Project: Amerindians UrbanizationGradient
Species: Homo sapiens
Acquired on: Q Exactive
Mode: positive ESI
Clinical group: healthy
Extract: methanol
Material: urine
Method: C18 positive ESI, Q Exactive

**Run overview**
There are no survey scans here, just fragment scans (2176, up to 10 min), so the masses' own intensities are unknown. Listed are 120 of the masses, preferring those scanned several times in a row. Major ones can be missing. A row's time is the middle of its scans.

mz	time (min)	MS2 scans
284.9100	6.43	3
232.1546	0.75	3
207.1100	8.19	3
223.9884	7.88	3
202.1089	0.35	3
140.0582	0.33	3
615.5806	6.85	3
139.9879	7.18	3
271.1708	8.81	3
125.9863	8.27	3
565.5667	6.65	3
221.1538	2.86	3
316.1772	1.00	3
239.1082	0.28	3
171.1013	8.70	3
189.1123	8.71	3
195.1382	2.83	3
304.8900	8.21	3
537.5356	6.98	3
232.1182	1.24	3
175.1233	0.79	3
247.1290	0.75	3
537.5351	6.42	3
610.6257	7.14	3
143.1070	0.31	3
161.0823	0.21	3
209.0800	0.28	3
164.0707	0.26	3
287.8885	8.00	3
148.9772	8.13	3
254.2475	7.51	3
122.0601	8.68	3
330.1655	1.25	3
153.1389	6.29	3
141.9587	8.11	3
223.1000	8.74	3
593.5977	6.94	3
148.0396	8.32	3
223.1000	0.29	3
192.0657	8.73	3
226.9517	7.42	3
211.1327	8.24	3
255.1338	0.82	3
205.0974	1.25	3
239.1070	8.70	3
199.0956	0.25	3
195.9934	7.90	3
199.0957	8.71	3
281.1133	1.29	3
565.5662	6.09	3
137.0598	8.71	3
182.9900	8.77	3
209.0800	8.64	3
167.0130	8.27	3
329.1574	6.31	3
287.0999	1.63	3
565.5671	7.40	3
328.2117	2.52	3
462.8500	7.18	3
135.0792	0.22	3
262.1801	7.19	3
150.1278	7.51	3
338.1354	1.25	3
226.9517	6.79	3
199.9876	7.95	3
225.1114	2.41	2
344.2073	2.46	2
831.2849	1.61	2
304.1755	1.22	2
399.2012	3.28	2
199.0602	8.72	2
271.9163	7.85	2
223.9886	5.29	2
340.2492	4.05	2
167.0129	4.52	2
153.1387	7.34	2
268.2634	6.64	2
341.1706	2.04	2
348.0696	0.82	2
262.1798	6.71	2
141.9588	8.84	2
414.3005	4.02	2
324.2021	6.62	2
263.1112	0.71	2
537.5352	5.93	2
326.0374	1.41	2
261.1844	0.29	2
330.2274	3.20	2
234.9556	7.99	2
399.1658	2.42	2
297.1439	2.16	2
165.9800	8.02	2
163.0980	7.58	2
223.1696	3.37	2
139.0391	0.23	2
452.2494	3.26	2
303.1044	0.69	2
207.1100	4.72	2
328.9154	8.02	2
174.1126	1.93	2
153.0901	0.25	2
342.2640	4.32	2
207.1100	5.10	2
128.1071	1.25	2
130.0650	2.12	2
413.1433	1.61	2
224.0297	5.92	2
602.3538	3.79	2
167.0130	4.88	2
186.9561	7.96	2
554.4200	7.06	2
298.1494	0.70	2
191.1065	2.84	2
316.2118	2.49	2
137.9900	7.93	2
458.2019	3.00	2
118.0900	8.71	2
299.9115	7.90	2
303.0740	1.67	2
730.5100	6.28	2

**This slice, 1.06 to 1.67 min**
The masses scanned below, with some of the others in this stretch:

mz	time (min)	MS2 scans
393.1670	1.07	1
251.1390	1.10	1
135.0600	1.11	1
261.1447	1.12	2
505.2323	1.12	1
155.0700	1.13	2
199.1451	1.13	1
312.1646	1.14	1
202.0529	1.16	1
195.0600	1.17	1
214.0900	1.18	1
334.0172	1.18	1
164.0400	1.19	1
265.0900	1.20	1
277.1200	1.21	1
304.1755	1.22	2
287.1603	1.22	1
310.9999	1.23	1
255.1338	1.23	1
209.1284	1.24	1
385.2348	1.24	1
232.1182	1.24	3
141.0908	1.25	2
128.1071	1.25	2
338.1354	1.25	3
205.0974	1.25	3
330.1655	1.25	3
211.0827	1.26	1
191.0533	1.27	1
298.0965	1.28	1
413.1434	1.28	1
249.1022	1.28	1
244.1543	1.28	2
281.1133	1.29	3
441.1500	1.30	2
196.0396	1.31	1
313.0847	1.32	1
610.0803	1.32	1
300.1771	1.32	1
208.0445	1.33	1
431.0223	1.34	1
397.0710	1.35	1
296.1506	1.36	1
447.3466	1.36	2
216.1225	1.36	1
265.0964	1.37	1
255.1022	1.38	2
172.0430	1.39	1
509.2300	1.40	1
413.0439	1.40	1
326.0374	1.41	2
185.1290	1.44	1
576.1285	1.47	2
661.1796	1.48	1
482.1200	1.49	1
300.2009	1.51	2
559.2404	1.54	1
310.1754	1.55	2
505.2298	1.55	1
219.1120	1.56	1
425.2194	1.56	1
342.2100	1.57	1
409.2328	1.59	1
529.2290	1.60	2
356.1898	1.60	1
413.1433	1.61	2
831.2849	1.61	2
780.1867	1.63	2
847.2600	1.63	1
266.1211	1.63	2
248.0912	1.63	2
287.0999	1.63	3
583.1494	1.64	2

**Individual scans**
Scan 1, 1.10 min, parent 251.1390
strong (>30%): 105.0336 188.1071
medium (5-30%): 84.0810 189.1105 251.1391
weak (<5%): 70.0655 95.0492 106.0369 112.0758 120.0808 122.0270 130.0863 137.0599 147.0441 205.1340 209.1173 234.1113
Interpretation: Likely 2-amino-6-(phenylformamido)hexanoic acid, NC(CCCCNC(=O)c1ccccc1)C(=O)O (C13H18N2O3, [M+H]+). Confidence 0.75. Likely class: Carboxylic acids and derivatives.
Possible structures for C13H18N2O3 [M+H]+ (probability): 2-amino-6-(phenylformamido)hexanoic acid, NC(CCCCNC(=O)c1ccccc1)C(=O)O (0.75); something else (0.25)
Peaks: 251.1391: precursor; 205.1340: C12H17N2O+ (loss of CH2O2); 188.1071: C12H14NO+ (loss of CH5NO2); 105.0336: C7H5O+ benzoyl; 84.0810: C5H10N+

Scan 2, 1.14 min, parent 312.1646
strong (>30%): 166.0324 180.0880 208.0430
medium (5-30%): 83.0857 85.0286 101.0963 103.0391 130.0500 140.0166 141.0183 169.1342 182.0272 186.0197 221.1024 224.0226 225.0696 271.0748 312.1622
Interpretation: Precursor loses C3H9NO2 to 221.1024. By mass alone: 130.0500 C5H8NO3+, 103.0391 C4H7O3+, 101.0963 C6H13O+, 85.0286 C4H5O2+, 83.0857 C6H11+.

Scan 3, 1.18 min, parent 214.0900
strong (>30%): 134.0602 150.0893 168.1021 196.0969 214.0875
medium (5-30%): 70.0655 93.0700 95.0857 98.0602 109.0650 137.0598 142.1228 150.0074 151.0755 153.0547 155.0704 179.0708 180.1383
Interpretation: By mass alone: 142.1228 C8H16NO+, 109.0650 C7H9O+, 98.0602 C5H8NO+, 95.0857 C7H11+, 93.0700 C7H9+, 70.0655 C4H8N+.

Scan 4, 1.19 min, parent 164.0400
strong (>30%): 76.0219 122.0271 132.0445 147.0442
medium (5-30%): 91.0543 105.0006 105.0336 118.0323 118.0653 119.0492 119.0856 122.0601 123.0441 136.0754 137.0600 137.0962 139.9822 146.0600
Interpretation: By mass alone: 118.0653 C8H8N+, 91.0543 C7H7+.

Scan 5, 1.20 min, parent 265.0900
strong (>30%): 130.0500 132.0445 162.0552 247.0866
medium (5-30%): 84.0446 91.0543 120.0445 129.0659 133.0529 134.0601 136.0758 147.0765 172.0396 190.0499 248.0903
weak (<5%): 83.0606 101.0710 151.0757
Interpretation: By mass alone: 147.0765 C5H11N2O3+, 130.0500 C5H8NO3+, 129.0659 C5H9N2O2+, 91.0543 C7H7+, 84.0446 C4H6NO+. Often a marker: 84.0446 (glutamate or glutamine fragment); isomers are possible.

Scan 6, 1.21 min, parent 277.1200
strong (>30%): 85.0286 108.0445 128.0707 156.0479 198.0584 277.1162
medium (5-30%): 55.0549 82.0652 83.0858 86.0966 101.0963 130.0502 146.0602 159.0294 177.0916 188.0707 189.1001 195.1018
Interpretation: By mass alone: 130.0502 C5H8NO3+, 128.0707 C6H10NO2+, 108.0445 C6H6NO+, 101.0963 C6H13O+, 86.0966 C5H12N+, 85.0286 C4H5O2+, 83.0858 C6H11+, 82.0652 C5H8N+, 55.0549 C4H7+.

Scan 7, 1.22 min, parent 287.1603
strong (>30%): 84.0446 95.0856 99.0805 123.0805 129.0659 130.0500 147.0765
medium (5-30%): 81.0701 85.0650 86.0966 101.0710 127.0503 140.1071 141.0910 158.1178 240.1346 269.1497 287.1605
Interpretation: Likely formula C13H22N2O5 ([M+H]+, ion C13H23N2O5+). Confidence 0.82. Likely class: Carboxylic acids and derivatives.
Peaks: 287.1605: precursor; 269.1497: C13H21N2O4+ (loss of H2O); 158.1178: C8H16NO2+; 147.0765: C5H11N2O3+; 141.0910: C8H13O2+; 140.1071: C8H14NO+; 130.0500: C5H8NO3+; 129.0659: C5H9N2O2+; 127.0503: C5H7N2O2+; 123.0805: C8H11O+; 101.0710: C4H9N2O+; 99.0805: C6H11O+; 95.0856: C7H11+; 86.0966: C5H12N+; 85.0650: C5H9O+; 84.0446: C4H6NO+; 81.0701: C6H9+

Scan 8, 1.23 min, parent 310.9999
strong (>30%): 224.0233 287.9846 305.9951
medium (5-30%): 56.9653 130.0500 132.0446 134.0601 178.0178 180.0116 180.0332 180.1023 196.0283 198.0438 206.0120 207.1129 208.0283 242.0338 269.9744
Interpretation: No confident match or formula.

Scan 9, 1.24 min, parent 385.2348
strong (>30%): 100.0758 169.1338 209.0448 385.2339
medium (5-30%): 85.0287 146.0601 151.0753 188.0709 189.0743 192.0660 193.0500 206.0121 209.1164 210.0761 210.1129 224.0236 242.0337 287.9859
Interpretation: By mass alone: 169.1338 C9H17N2O+, 100.0758 C5H10NO+, 85.0287 C4H5O2+.

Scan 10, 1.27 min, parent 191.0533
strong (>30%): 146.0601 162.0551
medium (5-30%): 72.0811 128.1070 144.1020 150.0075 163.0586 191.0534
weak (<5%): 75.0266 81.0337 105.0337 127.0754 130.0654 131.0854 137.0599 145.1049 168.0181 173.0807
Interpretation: Likely formula C10H7NO3 ([M+H]+, ion C10H8NO3+). The selected precursor is its M+1 isotope peak. Confidence 0.91.

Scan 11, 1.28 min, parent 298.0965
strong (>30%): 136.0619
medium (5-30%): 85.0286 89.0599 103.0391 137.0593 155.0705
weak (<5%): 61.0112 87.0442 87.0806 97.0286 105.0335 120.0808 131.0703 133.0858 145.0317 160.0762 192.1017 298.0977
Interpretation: Likely 5'-methylthioadenosine, CSCC1OC(n2cnc3c(N)ncnc32)C(O)C1O (C11H15N5O3S, [M+H]+). Confidence 0.87. Likely class: 5'-deoxyribonucleosides.
Possible structures for C11H15N5O3S [M+H]+ (probability): 5'-methylthioadenosine, CSCC1OC(n2cnc3c(N)ncnc32)C(O)C1O (0.87); something else (0.13)
Peaks: 298.0977: precursor; 155.0705: C8H11O3+; 137.0593: C8H9O2+; 136.0619: C5H6N5+ protonated adenine; 105.0335: C7H5O+; 103.0391: C4H7O3+; 87.0442: C4H7O2+; 85.0286: C4H5O2+

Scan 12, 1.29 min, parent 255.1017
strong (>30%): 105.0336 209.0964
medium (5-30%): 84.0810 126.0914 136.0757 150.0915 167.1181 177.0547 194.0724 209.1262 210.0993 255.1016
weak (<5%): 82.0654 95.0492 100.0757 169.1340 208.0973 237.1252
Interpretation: Precursor loses CH2O2 to 209.0964, C6H6 to 177.0547. By mass alone: 167.1181 C9H15N2O+, 150.0915 C9H12NO+, 126.0914 C7H12NO+, 84.0810 C5H10N+.

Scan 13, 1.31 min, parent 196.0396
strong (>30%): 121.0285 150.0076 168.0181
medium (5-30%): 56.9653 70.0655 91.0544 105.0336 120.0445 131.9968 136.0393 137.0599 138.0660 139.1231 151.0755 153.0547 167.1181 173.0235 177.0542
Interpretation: Probably not a sample metabolite as such: calcium adduct ion, CaC6H10N3O2+. Confidence 0.53.

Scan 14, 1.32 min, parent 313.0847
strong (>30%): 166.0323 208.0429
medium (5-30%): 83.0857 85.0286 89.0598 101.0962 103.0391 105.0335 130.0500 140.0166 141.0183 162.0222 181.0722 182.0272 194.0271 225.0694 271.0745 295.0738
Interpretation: Likely Acetaminophen mercapturate, CC(=O)Nc1ccc(O)c(SCC(NC(C)=O)C(=O)O)c1 (C13H16N2O5S, [M+H]+). Confidence 0.72. Likely class: Carboxylic acids and derivatives.
Possible structures for C13H16N2O5S [M+H]+ (probability): Acetaminophen mercapturate, CC(=O)Nc1ccc(O)c(SCC(NC(C)=O)C(=O)O)c1 (0.72); something else (0.28)
Peaks: 295.0738: C13H15N2O4S+ (loss of H2O); 271.0745: C11H15N2O4S+ (loss of C2H2O); 225.0694: C10H13N2O2S+ (loss of C3H4O3); 208.0429: C10H10NO2S+; 194.0271: C9H8NO2S+; 182.0272: C8H8NO2S+ (piece *Sc1cc(NC(C)=O)ccc1O); 166.0323: C8H8NOS+; 162.0222: C5H8NO3S+ (piece *SCC(NC(C)=O)C(=O)O); 141.0183: C6H5O4+; 140.0166: C6H6NOS+; 130.0500: C5H8NO3+ (piece *CC(NC(C)=O)C(=O)O); 105.0335: C7H5O+; 103.0391: C4H7O3+; 101.0962: C6H13O+; 89.0598: C4H9O2+; 85.0286: C4H5O2+; 83.0857: C6H11+

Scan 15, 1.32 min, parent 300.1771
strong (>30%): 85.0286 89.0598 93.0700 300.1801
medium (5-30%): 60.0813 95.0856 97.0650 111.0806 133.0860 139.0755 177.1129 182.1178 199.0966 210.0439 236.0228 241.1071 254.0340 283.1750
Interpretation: By mass alone: 133.0860 C6H13O3+, 97.0650 C6H9O+, 95.0856 C7H11+, 93.0700 C7H9+, 89.0598 C4H9O2+, 85.0286 C4H5O2+, 60.0813 C3H10N+. Often a marker: 133.0860 (polyethylene glycol unit), 89.0598 (polyethylene glycol unit), 85.0286 (the acylcarnitine marker); isomers are possible.

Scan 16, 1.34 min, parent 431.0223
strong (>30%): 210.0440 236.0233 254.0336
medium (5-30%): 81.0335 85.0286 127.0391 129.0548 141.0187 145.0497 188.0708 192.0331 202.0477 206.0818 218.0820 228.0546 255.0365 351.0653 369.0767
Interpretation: Precursor loses SO3 to 351.0653. By mass alone: 141.0187 C6H5O4+, 129.0548 C6H9O3+, 127.0391 C6H7O3+, 85.0286 C4H5O2+, 81.0335 C5H5O+. Formula candidates: C15H15N2O9S2+ 0.48.

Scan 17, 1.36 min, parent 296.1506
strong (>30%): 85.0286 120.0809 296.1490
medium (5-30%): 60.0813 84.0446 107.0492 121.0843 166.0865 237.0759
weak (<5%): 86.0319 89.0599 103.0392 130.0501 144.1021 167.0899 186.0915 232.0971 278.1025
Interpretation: Likely formula C15H21NO5 ([M+H]+, ion C15H22NO5+). Confidence 0.76.
Possible structures for C15H21NO5 [M+H]+ (probability): 4-hydroxyphenylacetoylcarnitine, C[N+](C)(C)CC(CC(=O)[O-])OC(=O)Cc1ccc(O)cc1 (0.25); C[N+](C)(C)CC(CC(=O)[O-])OC(=O)Cc1cccc(O)c1 (in silico) (0.03); something else (0.72)
Peaks: 296.1490: precursor; 237.0759: C12H13O5+ (loss of C3H9N); 166.0865: C9H12NO2+; 120.0809: C8H10N+; 107.0492: C7H7O+; 85.0286: C4H5O2+; 84.0446: C4H6NO+; 60.0813: C3H10N+

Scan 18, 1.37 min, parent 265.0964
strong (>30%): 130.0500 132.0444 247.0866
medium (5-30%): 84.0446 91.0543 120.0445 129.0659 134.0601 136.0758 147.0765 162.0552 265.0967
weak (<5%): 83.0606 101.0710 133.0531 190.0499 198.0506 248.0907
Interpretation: Likely formula C16H12N2O2 ([M+H]+, ion C16H13N2O2+).

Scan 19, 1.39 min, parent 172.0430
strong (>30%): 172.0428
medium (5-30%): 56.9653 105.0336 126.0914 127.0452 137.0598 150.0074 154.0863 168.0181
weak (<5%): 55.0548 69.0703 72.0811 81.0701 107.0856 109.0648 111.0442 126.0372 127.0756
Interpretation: Best ion formula, uncertain: C7H10NO2S+. The call may need more than this one scan.

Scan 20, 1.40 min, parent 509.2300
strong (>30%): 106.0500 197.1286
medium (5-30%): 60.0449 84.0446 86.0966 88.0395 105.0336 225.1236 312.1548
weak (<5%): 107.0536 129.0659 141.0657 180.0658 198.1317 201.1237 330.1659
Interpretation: By mass alone: 106.0500 C3H8NO3+, 88.0395 C3H6NO2+, 86.0966 C5H12N+, 84.0446 C4H6NO+, 60.0449 C2H6NO+. Often a marker: 86.0966 (leucine or isoleucine immonium); isomers are possible.

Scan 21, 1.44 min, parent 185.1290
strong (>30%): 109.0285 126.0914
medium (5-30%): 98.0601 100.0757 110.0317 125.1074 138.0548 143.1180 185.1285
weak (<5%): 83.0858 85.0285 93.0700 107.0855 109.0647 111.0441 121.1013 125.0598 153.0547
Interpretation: Ion formula C9H17N2O2+; adduct and structure open. Confidence 0.93.
Peaks: 185.1285: precursor; 143.1180: C7H15N2O+ (loss of C2H2O); 126.0914: C7H12NO+ (loss of C2H5NO); 125.1074: C7H13N2+ (loss of C2H4O2); 100.0757: C5H10NO+ (loss of C4H7NO); 98.0601: C5H8NO+ (loss of C4H9NO)

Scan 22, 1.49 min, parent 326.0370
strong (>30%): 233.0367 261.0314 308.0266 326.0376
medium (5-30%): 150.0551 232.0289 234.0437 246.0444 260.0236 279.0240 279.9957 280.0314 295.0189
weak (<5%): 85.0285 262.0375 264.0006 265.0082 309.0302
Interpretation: Likely Urothion, CSc1c(C(O)CO)sc2nc3nc(N)[nH]c(=O)c3nc12 (C11H11N5O3S2, [M+H]+). Confidence 0.76. Likely class: Pteridines and derivatives.
Possible structures for C11H11N5O3S2 [M+H]+ (probability): Urothion, CSc1c(C(O)CO)sc2nc3nc(N)[nH]c(=O)c3nc12 (0.76); something else (0.24)
Peaks: 326.0376: precursor; 308.0266: C11H10N5O2S2+ (loss of H2O); 295.0189: C10H9N5O2S2+•; 280.0314: C10H10N5OS2+ (loss of CH2O2); 279.9957: C9H6N5O2S2+ (loss of C2H6O); 279.0240: C10H9N5OS2+•; 264.0006: C9H6N5OS2+ (piece *c1sc2nc3nc(N)[nH]c(=O)c3nc2c1SC); 261.0314: C10H7N5O2S+•; 260.0236: C10H6N5O2S+; 246.0444: C10H8N5OS+ (loss of CH4O2S); 234.0437: C9H8N5OS+ (loss of C2H4O2S); 233.0367: C9H7N5OS+•; 232.0289: C9H6N5OS+ (loss of C2H6O2S); 150.0551: C8H8NO2+; 85.0285: C4H5O2+

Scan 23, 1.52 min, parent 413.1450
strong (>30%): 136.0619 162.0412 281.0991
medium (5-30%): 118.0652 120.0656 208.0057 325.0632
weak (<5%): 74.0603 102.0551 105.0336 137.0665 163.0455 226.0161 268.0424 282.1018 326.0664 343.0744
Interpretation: By mass alone: 162.0412 C6H4N5O+, 136.0619 C5H6N5+, 120.0656 C4H10NO3+, 118.0652 C8H8N+. Often a marker: 136.0619 (protonated adenine); isomers are possible.

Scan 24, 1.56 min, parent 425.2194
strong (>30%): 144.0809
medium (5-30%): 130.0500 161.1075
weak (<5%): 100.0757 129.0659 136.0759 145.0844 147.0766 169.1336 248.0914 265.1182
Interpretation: By mass alone: 161.1075 C10H13N2+, 144.0809 C10H10N+, 130.0500 C5H8NO3+. Formula candidates: C23H29N4O4+ 0.18.

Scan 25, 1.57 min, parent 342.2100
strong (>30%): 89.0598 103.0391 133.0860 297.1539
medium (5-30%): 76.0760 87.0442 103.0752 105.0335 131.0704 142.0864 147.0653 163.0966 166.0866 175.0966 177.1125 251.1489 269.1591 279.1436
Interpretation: [M+NH4]+ of C14H28O8; a weak lead is CCOC(=O)COCCOCCOCCOCCOCCO or something close to it. Confidence 0.51.
Possible structures for C14H28O8 [M+NH4]+ (probability): CCOC(=O)COCCOCCOCCOCCOCCO (0.42); something else (0.58)
Peaks: 297.1539: C12H25O8+ (loss of C2H7N); 279.1436: C12H23O7+; 269.1591: C11H25O7+ (loss of C3H7NO); 251.1489: C11H23O6+ (loss of C3H9NO2); 177.1125: C8H17O4+; 175.0966: C8H15O4+; 166.0866: C9H12NO2+; 163.0966: C7H15O4+; 147.0653: C6H11O4+; 133.0860: C6H13O3+; 131.0704: C6H11O3+; 105.0335: C7H5O+; 103.0752: C5H11O2+; 103.0391: C4H7O3+; 89.0598: C4H9O2+; 87.0442: C4H7O2+

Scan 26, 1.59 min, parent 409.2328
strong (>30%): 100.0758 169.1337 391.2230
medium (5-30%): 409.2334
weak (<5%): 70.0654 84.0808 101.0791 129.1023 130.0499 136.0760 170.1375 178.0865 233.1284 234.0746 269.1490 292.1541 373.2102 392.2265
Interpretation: Precursor loses H2O to 391.2230. Formula candidates: C21H33N2O6+ 0.88. Top candidate: [M+H]+ of C21H32N2O6. Under C21H33N2O6+: assigned product ions: 391.2230 C21H31N2O5+, 169.1337 C9H17N2O+, 100.0758 C5H10NO+.

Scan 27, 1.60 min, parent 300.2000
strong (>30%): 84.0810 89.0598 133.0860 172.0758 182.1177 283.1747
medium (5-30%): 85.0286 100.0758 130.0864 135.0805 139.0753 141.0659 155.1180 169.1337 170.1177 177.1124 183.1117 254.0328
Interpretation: Best ion formula, uncertain: C12H30NO7+. A better scan would help confirm this. Confidence 0.72.
Peaks: 283.1747: C12H27O7+ (loss of NH3); 182.1177: C10H16NO2+; 170.1177: C9H16NO2+; 139.0753: C8H11O2+; 135.0805: C9H11O+; 133.0860: C6H13O3+; 89.0598: C4H9O2+; 85.0286: C4H5O2+

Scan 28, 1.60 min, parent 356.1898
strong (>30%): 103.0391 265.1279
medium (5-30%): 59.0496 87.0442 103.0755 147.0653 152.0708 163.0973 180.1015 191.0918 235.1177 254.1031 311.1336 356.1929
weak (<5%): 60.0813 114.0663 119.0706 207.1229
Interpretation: [M+NH4]+ of C14H26O9; best candidate, uncertain: CCOC(=O)COCCOCCOCCOCCOCC(=O)O. Confidence 0.68. Likely class: Carboxylic acids and derivatives.
Possible structures for C14H26O9 [M+NH4]+ (probability): CCOC(=O)COCCOCCOCCOCCOCC(=O)O (0.68); something else (0.32)
Peaks: 356.1929: precursor; 311.1336: C12H23O9+ (loss of C2H7N); 265.1279: C11H21O7+ (loss of C3H9NO2); 254.1031: C12H16NO5+; 235.1177: C10H19O6+; 207.1229: C9H19O5+; 191.0918: C8H15O5+; 180.1015: C10H14NO2+; 163.0973: C7H15O4+; 152.0708: C8H10NO2+; 147.0653: C6H11O4+; 103.0755: C5H11O2+; 103.0391: C4H7O3+; 87.0442: C4H7O2+; 59.0496: C3H7O+

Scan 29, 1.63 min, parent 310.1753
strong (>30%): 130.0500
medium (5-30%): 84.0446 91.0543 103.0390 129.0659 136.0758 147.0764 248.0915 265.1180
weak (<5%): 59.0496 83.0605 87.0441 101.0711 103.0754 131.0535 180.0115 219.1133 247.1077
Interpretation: Best ion formula, uncertain: C15H24N3O4+. Confidence 0.89. Likely class: Carboxylic acids and derivatives.
Peaks: 265.1180: C13H17N2O4+ (loss of C2H7N); 247.1077: C13H15N2O3+; 147.0764: C5H11N2O3+; 136.0758: C8H10NO+; 130.0500: C5H8NO3+; 129.0659: C5H9N2O2+; 103.0390: C4H7O3+; 91.0543: C7H7+; 84.0446: C4H6NO+

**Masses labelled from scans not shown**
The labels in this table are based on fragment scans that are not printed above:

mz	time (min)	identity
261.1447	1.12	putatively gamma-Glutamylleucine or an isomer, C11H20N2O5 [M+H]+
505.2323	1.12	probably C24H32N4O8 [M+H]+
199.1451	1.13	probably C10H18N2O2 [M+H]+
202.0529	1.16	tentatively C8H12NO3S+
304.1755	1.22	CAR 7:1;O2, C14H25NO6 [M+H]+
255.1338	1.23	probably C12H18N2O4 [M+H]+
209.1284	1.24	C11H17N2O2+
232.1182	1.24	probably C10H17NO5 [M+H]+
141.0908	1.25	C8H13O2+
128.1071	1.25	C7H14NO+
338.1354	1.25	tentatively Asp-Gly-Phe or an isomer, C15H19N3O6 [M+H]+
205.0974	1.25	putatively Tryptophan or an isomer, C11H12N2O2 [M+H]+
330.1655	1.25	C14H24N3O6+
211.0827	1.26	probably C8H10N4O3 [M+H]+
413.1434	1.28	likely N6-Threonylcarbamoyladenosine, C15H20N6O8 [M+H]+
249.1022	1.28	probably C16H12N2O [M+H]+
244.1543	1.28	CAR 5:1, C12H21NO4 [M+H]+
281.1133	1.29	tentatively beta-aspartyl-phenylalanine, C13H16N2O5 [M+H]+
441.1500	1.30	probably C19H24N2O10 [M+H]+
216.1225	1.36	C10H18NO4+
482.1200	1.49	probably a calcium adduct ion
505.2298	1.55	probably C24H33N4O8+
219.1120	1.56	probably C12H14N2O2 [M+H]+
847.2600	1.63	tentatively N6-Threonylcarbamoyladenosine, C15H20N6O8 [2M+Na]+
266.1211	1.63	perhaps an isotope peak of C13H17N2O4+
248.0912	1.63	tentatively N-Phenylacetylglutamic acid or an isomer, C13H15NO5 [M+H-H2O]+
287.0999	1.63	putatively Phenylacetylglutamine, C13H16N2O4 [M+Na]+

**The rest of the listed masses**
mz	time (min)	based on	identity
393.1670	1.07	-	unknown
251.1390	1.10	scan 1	likely 2-amino-6-(phenylformamido)hexanoic acid, C13H18N2O3 [M+H]+
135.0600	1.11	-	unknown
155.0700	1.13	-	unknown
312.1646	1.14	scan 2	unknown
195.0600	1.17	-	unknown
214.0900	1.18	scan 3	unknown
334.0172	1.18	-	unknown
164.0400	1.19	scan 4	unknown
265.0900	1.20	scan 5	unknown
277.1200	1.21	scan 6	unknown
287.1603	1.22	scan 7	probably C13H22N2O5 [M+H]+
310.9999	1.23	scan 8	unknown
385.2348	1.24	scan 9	unknown
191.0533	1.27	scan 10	perhaps an isotope peak of C10H8NO3+
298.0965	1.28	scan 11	likely 5'-methylthioadenosine, C11H15N5O3S [M+H]+
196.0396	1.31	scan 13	probably a calcium adduct ion
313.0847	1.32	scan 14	likely Acetaminophen mercapturate, C13H16N2O5S [M+H]+
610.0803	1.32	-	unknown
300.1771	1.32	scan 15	unknown
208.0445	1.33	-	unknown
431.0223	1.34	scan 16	unknown
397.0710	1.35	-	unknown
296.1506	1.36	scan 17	probably C15H21NO5 [M+H]+
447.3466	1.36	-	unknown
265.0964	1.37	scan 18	probably C16H12N2O2 [M+H]+
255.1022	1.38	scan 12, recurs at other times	unknown (perhaps background, or a peak's tail)
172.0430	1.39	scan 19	tentatively C7H10NO2S+
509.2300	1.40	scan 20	unknown
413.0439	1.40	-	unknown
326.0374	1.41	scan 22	likely Urothion, C11H11N5O3S2 [M+H]+
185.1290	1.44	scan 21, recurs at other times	C9H17N2O2+ (perhaps background, or a peak's tail)
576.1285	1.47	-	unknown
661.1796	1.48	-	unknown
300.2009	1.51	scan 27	tentatively C12H30NO7+
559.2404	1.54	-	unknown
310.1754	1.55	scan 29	tentatively C15H24N3O4+
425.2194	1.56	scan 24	unknown
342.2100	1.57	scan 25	tentatively CCOC(=O)COCCOCCOCCOCCOCCO or an isomer, C14H28O8 [M+NH4]+, usually a lab contaminant
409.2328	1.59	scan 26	unknown
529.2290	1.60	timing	probably [2M+H]+ of the molecule that gives 287.0999 (putatively Phenylacetylglutamine)
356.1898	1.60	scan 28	tentatively CCOC(=O)COCCOCCOCCOCCOCC(=O)O, C14H26O9 [M+NH4]+, usually a lab contaminant
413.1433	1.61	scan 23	unknown
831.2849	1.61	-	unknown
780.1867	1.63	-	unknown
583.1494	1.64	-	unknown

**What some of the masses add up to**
- At 1.63 min, 2 masses probably come from one molecule, putatively Phenylacetylglutamine (C13H16N2O4): 287.0999 [M+Na]+ and 529.2290 [2M+H]+.